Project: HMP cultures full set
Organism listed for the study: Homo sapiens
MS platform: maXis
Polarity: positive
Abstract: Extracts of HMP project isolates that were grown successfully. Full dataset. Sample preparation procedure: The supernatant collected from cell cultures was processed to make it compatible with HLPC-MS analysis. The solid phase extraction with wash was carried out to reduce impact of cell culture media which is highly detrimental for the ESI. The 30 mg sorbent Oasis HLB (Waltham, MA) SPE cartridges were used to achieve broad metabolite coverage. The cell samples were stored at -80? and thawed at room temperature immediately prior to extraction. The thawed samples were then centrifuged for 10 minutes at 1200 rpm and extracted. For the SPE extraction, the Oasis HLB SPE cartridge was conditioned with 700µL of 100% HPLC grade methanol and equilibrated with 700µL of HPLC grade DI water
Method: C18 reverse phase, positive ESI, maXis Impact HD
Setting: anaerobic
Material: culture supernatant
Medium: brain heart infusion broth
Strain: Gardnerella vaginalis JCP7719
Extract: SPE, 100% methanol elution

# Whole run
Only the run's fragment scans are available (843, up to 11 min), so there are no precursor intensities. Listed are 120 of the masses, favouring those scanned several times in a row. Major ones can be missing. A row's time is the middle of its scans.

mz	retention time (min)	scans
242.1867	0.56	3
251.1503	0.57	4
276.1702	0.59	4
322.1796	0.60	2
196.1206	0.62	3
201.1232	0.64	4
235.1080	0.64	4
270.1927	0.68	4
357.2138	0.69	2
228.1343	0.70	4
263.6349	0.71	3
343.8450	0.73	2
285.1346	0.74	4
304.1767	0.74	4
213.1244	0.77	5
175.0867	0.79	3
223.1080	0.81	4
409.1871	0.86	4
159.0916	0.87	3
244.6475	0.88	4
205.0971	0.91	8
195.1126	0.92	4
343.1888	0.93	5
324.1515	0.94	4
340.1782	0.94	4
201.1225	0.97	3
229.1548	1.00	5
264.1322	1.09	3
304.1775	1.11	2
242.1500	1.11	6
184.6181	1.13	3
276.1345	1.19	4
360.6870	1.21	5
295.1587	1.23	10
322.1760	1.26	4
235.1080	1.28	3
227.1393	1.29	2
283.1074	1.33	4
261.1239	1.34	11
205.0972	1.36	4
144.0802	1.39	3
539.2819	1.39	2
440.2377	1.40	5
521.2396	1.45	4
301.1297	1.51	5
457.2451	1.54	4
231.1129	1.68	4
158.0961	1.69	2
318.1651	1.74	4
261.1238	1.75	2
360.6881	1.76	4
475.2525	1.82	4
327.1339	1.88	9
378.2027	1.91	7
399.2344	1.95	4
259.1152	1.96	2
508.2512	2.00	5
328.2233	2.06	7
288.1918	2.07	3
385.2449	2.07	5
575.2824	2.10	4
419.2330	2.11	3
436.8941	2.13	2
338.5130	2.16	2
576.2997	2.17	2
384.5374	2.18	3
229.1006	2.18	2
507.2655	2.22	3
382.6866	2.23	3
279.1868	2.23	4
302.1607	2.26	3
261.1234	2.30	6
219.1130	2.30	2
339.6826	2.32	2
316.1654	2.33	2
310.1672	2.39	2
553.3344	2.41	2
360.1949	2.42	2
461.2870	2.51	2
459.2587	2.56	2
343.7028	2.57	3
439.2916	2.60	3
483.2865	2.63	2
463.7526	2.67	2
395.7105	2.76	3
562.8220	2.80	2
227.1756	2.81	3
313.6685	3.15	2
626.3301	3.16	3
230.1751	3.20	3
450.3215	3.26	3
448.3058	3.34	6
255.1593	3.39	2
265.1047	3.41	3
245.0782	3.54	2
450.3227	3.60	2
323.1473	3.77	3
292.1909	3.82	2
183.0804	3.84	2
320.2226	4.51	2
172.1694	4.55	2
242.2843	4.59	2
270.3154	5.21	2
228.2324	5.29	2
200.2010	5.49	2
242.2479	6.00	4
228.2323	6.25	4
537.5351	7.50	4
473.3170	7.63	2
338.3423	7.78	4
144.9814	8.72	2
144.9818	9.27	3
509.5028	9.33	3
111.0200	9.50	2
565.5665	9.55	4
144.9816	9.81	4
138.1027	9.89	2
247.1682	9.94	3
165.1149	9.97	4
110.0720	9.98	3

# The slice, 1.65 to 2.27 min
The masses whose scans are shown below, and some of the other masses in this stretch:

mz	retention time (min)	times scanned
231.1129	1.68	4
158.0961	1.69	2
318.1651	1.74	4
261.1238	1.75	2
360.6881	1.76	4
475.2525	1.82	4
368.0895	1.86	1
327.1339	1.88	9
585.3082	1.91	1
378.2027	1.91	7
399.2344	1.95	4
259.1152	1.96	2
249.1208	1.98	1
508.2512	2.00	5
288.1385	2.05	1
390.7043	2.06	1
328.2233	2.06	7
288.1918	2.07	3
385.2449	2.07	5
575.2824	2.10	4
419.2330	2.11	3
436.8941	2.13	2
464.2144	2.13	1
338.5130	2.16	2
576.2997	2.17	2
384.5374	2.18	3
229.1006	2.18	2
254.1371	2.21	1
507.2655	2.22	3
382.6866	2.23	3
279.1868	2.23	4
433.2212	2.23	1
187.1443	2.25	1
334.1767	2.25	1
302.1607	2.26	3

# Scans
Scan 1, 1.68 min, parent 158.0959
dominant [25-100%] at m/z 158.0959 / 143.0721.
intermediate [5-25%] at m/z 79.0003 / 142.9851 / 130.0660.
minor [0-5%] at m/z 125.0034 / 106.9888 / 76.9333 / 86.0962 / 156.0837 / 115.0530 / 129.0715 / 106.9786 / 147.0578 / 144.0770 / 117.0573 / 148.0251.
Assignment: Ion formula probably C11H12N+. Possibly formed in the source.

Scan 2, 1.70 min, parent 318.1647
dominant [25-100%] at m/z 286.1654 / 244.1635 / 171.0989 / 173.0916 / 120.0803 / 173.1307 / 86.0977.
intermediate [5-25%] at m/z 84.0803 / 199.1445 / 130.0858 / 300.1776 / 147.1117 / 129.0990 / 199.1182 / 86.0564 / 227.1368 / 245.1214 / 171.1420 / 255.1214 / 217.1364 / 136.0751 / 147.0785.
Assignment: Ion formula probably C13H24N3O6+. This scan alone may not settle the call.
Fragment ions:
244.1635 C11H22N3O3+ (C2H2O3 lost)
227.1368 C11H19N2O3+ (C2H5NO3 lost)
199.1445 C10H19N2O2+ (C3H5NO4 lost)
173.0916 C7H13N2O3+ (C6H11NO3 lost)
147.1117 C6H15N2O2+ (C7H9NO4 lost)
147.0785 C8H9N3+•
136.0751 C8H10NO+ (C5H14N2O5 lost)
130.0858 C6H12NO2+ (C7H12N2O4 lost)
84.0803 C5H10N+

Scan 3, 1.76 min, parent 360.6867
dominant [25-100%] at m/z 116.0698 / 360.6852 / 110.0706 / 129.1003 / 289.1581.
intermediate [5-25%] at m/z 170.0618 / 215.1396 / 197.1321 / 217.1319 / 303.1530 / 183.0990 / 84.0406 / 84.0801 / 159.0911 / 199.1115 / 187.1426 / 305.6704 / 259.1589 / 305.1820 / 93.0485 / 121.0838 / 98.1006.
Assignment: Small ions: 159.0911 C10H11N2+, 116.0698 C5H10NO2+, 84.0801 C5H10N+. No formula scored well. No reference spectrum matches.

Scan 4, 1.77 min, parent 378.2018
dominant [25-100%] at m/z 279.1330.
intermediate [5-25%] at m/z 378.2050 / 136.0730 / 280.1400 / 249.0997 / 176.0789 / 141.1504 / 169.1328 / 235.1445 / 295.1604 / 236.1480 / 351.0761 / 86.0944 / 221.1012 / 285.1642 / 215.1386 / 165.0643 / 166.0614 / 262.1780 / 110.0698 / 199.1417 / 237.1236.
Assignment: Tentatively Val-Pro-Tyr, CC(C)C(N)C(=O)N1CCCC1C(=O)NC(Cc1ccc(O)cc1)C(=O)O or a related isomer (C19H27N3O5, [M+H]+). Class: Carboxylic acids and derivatives. This scan alone may not settle the call.
Fragment ions:
378.2050 precursor
280.1400 C14H20N2O4+•
279.1330 C14H19N2O4+ (C5H9NO lost)
262.1780 C16H24NO2+ (C3H4N2O3 lost)
249.0997 C16H13N2O+
237.1236 C12H17N2O3+ (C7H11NO2 lost)
236.1480 C10H22NO5+ (C9H6N2 lost)
235.1445 C13H19N2O2+ (C6H9NO3 lost)
215.1386 C10H19N2O3+ (C9H9NO2 lost)
169.1328 C9H17N2O+
166.0614 C7H8N3O2+
165.0643 C8H9N2O2+
110.0698 C5H8N3+

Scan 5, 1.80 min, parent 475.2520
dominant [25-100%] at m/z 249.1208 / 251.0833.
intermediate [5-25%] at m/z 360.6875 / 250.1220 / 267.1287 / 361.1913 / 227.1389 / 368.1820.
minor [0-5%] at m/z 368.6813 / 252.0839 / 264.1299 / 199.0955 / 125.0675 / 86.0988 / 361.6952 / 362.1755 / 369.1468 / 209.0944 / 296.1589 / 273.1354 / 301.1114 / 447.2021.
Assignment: Ion formula C22H36N4NaO6+; adduct and structure open. This scan alone may not settle the call.
Fragment ions:
264.1299 C11H19N3NaO3+

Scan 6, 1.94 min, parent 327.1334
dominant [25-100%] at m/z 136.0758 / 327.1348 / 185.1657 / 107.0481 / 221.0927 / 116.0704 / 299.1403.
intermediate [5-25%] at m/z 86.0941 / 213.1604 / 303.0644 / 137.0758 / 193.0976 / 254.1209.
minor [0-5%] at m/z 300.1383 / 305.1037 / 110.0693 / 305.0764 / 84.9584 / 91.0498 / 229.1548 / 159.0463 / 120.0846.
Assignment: [M+H]+ of C18H18N2O4; probably O=C1NC(Cc2ccc(O)cc2)C(=O)NC1Cc1ccc(O)cc1 or a near isomer. Class: Carboxylic acids and derivatives.
Fragment ions:
327.1348 precursor
299.1403 C17H19N2O3+ (CO lost)
221.0927 C11H13N2O3+ (C7H6O lost)
193.0976 C10H13N2O2+ (C8H6O2 lost)
136.0758 C8H10NO+ (C10H9NO3 lost)
116.0704 C5H10NO2+
107.0481 C7H7O+

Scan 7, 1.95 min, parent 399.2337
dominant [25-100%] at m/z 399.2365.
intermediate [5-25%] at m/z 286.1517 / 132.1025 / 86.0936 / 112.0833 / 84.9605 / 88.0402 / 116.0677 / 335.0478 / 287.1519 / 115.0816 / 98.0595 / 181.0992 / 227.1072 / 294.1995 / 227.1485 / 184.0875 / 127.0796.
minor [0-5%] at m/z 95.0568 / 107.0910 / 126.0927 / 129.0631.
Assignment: Ion formula probably C17H31N6O5+. This scan alone may not settle the call.

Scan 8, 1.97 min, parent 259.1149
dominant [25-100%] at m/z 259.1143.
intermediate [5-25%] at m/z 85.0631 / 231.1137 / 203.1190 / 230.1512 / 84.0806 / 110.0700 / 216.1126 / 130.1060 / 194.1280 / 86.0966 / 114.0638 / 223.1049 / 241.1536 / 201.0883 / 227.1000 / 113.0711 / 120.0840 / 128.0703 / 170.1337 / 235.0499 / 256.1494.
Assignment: Small ions: 113.0711 C5H9N2O+, 86.0966 C5H12N+, 84.0806 C5H10N+. No formula scored well. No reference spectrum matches.

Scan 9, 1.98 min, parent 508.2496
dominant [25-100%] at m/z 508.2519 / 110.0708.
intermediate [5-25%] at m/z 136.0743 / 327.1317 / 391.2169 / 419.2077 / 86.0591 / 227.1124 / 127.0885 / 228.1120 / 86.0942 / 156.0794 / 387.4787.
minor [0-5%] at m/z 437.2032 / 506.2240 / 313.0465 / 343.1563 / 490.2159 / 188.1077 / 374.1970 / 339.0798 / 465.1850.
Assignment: Ion C22H34N7O7+, likely [M+H]+ of C22H33N7O7; structure open. This scan alone may not settle the call.
Fragment ions:
508.2519 precursor
437.2032 C20H29N4O7+ (C2H5N3 lost)
419.2077 C22H25N7O2+•
391.2169 C16H31N4O7+ (C6H3N3 lost)
343.1563 C21H19N4O+
327.1317 C18H19N2O4+ (C4H15N5O3 lost)
228.1120 C13H14N3O+
188.1077 C12H14NO+
156.0794 C11H10N+
110.0708 C5H8N3+
86.0591 C4H8NO+

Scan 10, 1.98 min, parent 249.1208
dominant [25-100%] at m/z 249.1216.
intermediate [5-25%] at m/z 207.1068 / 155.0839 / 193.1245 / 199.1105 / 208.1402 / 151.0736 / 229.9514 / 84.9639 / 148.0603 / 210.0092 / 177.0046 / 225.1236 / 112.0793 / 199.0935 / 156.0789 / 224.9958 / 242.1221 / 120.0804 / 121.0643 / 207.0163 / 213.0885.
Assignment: Ion formula C11H18N2NaO3+; adduct and structure open. This ion alone may not settle the call.

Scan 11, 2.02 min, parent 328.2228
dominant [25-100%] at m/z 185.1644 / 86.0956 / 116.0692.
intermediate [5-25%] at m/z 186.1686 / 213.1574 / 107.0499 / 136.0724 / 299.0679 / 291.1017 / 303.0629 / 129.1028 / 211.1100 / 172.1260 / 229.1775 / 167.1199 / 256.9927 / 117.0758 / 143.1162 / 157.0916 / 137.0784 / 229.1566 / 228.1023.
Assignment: Ion C16H30N3O4+, likely [M+H]+ of C16H29N3O4; structure open. Class: Carboxylic acids and derivatives.
Structure candidates for C16H29N3O4 [M+H]+, most likely first:
Val-Ile-Pro, CCC(C)C(NC(=O)C(N)C(C)C)C(=O)N1CCCC1C(=O)O: 18%
Ile-Val-Pro, CCC(C)C(N)C(=O)NC(C(=O)N1CCCC1C(=O)O)C(C)C: 17%
Leu-Val-Pro, CC(C)CC(N)C(=O)NC(C(=O)N1CCCC1C(=O)O)C(C)C: 12%
Val-Leu-Pro, CC(C)CC(NC(=O)C(N)C(C)C)C(=O)N1CCCC1C(=O)O: 11%
something else: 42%
Fragment ions:
185.1644 C10H21N2O+ (C6H9NO3 lost)
143.1162 C7H15N2O+ (C9H15NO3 lost)
129.1028 C6H13N2O+ (C10H17NO3 lost)
116.0692 C5H10NO2+
107.0499 C7H7O+
86.0956 C5H12N+

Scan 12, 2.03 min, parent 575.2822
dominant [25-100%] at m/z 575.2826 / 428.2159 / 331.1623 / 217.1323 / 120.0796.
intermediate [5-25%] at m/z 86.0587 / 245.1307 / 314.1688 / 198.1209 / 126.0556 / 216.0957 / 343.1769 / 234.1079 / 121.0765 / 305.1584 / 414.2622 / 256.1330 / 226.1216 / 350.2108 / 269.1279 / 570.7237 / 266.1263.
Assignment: Tentatively NC(=O)CCC(NC(=O)C1CCCN1C(=O)C1CCCN1C(=O)C(N)Cc1ccccc1)C(=O)NC(CO)C(=O)O or a related isomer (C27H38N6O8, [M+H]+). Class: Polypeptides. This scan alone may not settle the call.
Fragment ions:
575.2826 precursor
350.2108 C23H28NO2+
343.1769 C18H23N4O3+
269.1279 C16H17N2O2+
256.1330 C16H18NO2+
245.1307 C19H17+
234.1079 C8H16N3O5+
226.1216 C15H16NO+
217.1323 C13H17N2O+
198.1209 C7H14N6O+•
126.0556 C6H8NO2+
121.0765 C7H9N2+

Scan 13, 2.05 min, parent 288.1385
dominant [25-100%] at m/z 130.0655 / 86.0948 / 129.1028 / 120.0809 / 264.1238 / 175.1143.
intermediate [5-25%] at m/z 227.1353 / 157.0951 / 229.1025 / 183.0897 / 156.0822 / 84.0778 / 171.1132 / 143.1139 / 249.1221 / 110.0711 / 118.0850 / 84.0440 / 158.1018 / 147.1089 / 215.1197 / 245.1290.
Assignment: Small ions: 130.0655 C9H8N+, 129.1028 C6H13N2O+, 118.0850 C5H12NO2+, 84.0440 C4H6NO+. No formula scored well. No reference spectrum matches.

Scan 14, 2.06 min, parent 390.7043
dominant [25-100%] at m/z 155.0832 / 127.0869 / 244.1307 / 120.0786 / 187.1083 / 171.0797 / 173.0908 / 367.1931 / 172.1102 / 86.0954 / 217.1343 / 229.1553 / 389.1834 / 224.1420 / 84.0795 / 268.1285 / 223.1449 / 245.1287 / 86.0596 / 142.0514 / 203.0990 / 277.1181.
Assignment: Small ions: 127.0869 C6H11N2O+, 86.0954 C5H12N+, 86.0596 C4H8NO+, 84.0795 C5H10N+. No formula scored well. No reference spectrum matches.

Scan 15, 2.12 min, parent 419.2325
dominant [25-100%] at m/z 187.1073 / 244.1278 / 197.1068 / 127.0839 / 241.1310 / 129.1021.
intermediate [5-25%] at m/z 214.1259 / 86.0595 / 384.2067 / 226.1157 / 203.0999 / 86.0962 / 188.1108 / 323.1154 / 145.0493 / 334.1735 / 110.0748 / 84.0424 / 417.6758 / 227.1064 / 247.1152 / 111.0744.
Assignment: Small ions: 86.0962 C5H12N+, 86.0595 C4H8NO+. No formula scored well. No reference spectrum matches.

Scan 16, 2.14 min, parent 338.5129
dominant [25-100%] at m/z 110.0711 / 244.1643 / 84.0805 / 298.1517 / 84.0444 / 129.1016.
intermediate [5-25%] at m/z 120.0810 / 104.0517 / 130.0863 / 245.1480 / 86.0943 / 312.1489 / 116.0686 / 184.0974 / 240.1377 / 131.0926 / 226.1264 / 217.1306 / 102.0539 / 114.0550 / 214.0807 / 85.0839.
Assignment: Small ions: 114.0550 C5H8NO2+, 102.0539 C4H8NO2+, 84.0805 C5H10N+, 84.0444 C4H6NO+. No formula scored well. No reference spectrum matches.

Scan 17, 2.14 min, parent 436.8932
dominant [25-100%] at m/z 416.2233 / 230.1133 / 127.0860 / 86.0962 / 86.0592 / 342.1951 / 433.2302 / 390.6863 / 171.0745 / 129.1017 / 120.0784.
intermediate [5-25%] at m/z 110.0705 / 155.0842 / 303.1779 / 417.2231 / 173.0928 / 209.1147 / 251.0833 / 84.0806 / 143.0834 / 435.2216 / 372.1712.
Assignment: Small ions: 86.0962 C5H12N+, 86.0592 C4H8NO+, 84.0806 C5H10N+. No formula scored well. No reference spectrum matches.

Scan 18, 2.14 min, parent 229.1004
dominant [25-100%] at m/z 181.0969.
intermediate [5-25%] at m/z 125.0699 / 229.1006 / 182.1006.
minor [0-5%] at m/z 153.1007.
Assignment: Tentatively cyclo(methionylpropyl), CSCCC1NC(=O)C2CCCN2C1=O or a related isomer (C10H16N2O2S, [M+H]+).
Fragment ions:
229.1006 precursor
181.0969 C9H13N2O2+ (CH4S lost)
125.0699 C6H9N2O+ (C4H8OS lost)

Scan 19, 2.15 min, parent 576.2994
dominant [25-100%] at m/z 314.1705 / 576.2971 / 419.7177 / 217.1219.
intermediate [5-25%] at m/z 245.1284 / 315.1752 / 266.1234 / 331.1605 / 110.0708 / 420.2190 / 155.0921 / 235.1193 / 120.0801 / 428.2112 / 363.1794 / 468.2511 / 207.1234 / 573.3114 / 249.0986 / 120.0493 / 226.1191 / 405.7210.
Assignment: Ion formula probably C28H42N5O8+. This scan alone may not settle the call.
Fragment ions:
576.2971 precursor
468.2511 C26H34N3O5+ (C2H8N2O3 lost)
428.2112 C18H30N5O7+ (C10H12O lost)
363.1794 C20H27O6+
331.1605 C13H23N4O6+
314.1705 C14H24N3O5+
249.0986 C11H13N4O3+
245.1284 C14H17N2O2+
235.1193 C11H15N4O2+
217.1219 C14H17O2+
155.0921 C6H11N4O+
110.0708 C5H8N3+

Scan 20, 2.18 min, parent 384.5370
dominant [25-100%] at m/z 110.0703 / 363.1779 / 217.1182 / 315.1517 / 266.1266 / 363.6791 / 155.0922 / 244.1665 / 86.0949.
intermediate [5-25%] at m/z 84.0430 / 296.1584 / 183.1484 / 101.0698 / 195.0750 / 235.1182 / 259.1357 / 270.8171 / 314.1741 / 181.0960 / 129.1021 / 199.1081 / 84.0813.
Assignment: Small ions: 101.0698 C4H9N2O+, 86.0949 C5H12N+, 84.0813 C5H10N+. No formula scored well. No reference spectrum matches.

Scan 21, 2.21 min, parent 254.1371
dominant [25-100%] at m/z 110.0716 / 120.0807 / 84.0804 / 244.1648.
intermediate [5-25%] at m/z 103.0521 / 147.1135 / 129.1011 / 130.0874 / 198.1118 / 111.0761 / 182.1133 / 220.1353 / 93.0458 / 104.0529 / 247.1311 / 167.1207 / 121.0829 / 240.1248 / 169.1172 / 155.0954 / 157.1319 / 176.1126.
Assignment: Small ions: 84.0804 C5H10N+. Ranked ion formulas (unconfirmed): C13H20NO4+, score 0.10. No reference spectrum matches.

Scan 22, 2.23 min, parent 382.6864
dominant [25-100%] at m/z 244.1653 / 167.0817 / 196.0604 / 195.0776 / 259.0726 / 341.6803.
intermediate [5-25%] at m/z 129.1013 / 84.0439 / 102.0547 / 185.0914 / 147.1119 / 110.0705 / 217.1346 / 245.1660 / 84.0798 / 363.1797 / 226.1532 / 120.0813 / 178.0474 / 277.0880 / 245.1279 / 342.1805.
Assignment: Small ions: 147.1119 C6H15N2O2+, 102.0547 C4H8NO2+, 84.0798 C5H10N+, 84.0439 C4H6NO+. No formula scored well. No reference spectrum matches.

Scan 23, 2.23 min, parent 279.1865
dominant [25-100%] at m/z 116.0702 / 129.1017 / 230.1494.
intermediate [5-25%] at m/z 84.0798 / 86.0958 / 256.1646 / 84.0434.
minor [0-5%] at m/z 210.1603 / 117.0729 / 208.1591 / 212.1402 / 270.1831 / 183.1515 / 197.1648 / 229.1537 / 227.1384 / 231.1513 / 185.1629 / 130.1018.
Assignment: Ion formula probably C19H23N2+. This scan alone may not settle the call. Much of the strong signal is not assigned to this ion.

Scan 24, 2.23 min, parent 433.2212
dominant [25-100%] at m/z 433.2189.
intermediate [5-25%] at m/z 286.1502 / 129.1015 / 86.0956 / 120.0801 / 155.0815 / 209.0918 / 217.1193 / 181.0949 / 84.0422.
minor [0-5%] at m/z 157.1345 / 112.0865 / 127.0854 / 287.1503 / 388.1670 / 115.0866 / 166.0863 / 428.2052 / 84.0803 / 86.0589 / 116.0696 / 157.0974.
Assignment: Ion formula probably C20H29N6O5+.
Fragment ions:
433.2189 precursor
287.1503 C15H19N4O2+ (C5H10N2O3 lost)
286.1502 C11H20N5O4+ (C9H9NO lost)
209.0918 C10H13N2O3+
166.0863 C9H12NO2+
157.0974 C7H13N2O2+
155.0815 C7H11N2O2+
129.1015 C6H13N2O+
127.0854 C6H11N2O+
116.0696 C5H10NO2+
115.0866 C5H11N2O+
112.0865 C5H10N3+
86.0956 C5H12N+
86.0589 C4H8NO+
84.0803 C5H10N+

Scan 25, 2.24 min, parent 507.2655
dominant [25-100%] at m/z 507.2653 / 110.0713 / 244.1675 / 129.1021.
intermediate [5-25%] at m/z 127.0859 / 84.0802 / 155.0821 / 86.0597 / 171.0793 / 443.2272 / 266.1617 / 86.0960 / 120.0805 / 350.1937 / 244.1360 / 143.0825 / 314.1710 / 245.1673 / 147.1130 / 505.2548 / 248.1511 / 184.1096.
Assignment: Small ions: 86.0960 C5H12N+, 86.0597 C4H8NO+, 84.0802 C5H10N+. No formula scored well. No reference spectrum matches.

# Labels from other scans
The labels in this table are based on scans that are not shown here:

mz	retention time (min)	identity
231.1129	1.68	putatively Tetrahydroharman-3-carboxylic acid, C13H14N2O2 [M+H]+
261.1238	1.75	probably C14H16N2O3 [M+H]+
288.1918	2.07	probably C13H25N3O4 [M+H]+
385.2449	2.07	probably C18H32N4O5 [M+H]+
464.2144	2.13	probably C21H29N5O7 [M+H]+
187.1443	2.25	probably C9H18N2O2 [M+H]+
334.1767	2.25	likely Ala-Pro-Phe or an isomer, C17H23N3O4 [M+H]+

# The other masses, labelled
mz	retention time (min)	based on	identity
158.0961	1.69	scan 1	tentatively C11H12N+
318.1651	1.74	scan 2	tentatively C13H24N3O6+
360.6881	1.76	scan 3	unknown
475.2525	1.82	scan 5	probably C22H36N4NaO6+
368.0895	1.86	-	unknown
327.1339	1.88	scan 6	likely O=C1NC(Cc2ccc(O)cc2)C(=O)NC1Cc1ccc(O)cc1 or an isomer, C18H18N2O4 [M+H]+
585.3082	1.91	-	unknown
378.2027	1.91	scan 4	tentatively Val-Pro-Tyr or an isomer, C19H27N3O5 [M+H]+
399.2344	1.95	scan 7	tentatively C17H31N6O5+
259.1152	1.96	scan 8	unknown
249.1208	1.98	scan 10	probably C11H18N2NaO3+
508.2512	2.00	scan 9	probably C22H33N7O7 [M+H]+
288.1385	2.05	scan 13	unknown
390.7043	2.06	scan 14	unknown
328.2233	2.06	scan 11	probably C16H29N3O4 [M+H]+
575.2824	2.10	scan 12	tentatively NC(=O)CCC(NC(=O)C1CCCN1C(=O)C1CCCN1C(=O)C(N)Cc1ccccc1)C(=O)NC(CO)C(=O)O or an isomer, C27H38N6O8 [M+H]+
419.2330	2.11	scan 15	unknown
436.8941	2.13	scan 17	unknown
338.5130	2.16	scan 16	unknown
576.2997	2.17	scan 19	tentatively C28H42N5O8+
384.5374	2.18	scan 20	unknown
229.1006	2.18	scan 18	tentatively cyclo(methionylpropyl) or an isomer, C10H16N2O2S [M+H]+
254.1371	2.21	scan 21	unknown
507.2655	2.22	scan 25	unknown
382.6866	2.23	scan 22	unknown
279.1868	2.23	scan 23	tentatively C19H23N2+ (the spectrum may be mixed)
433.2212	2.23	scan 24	tentatively C20H29N6O5+
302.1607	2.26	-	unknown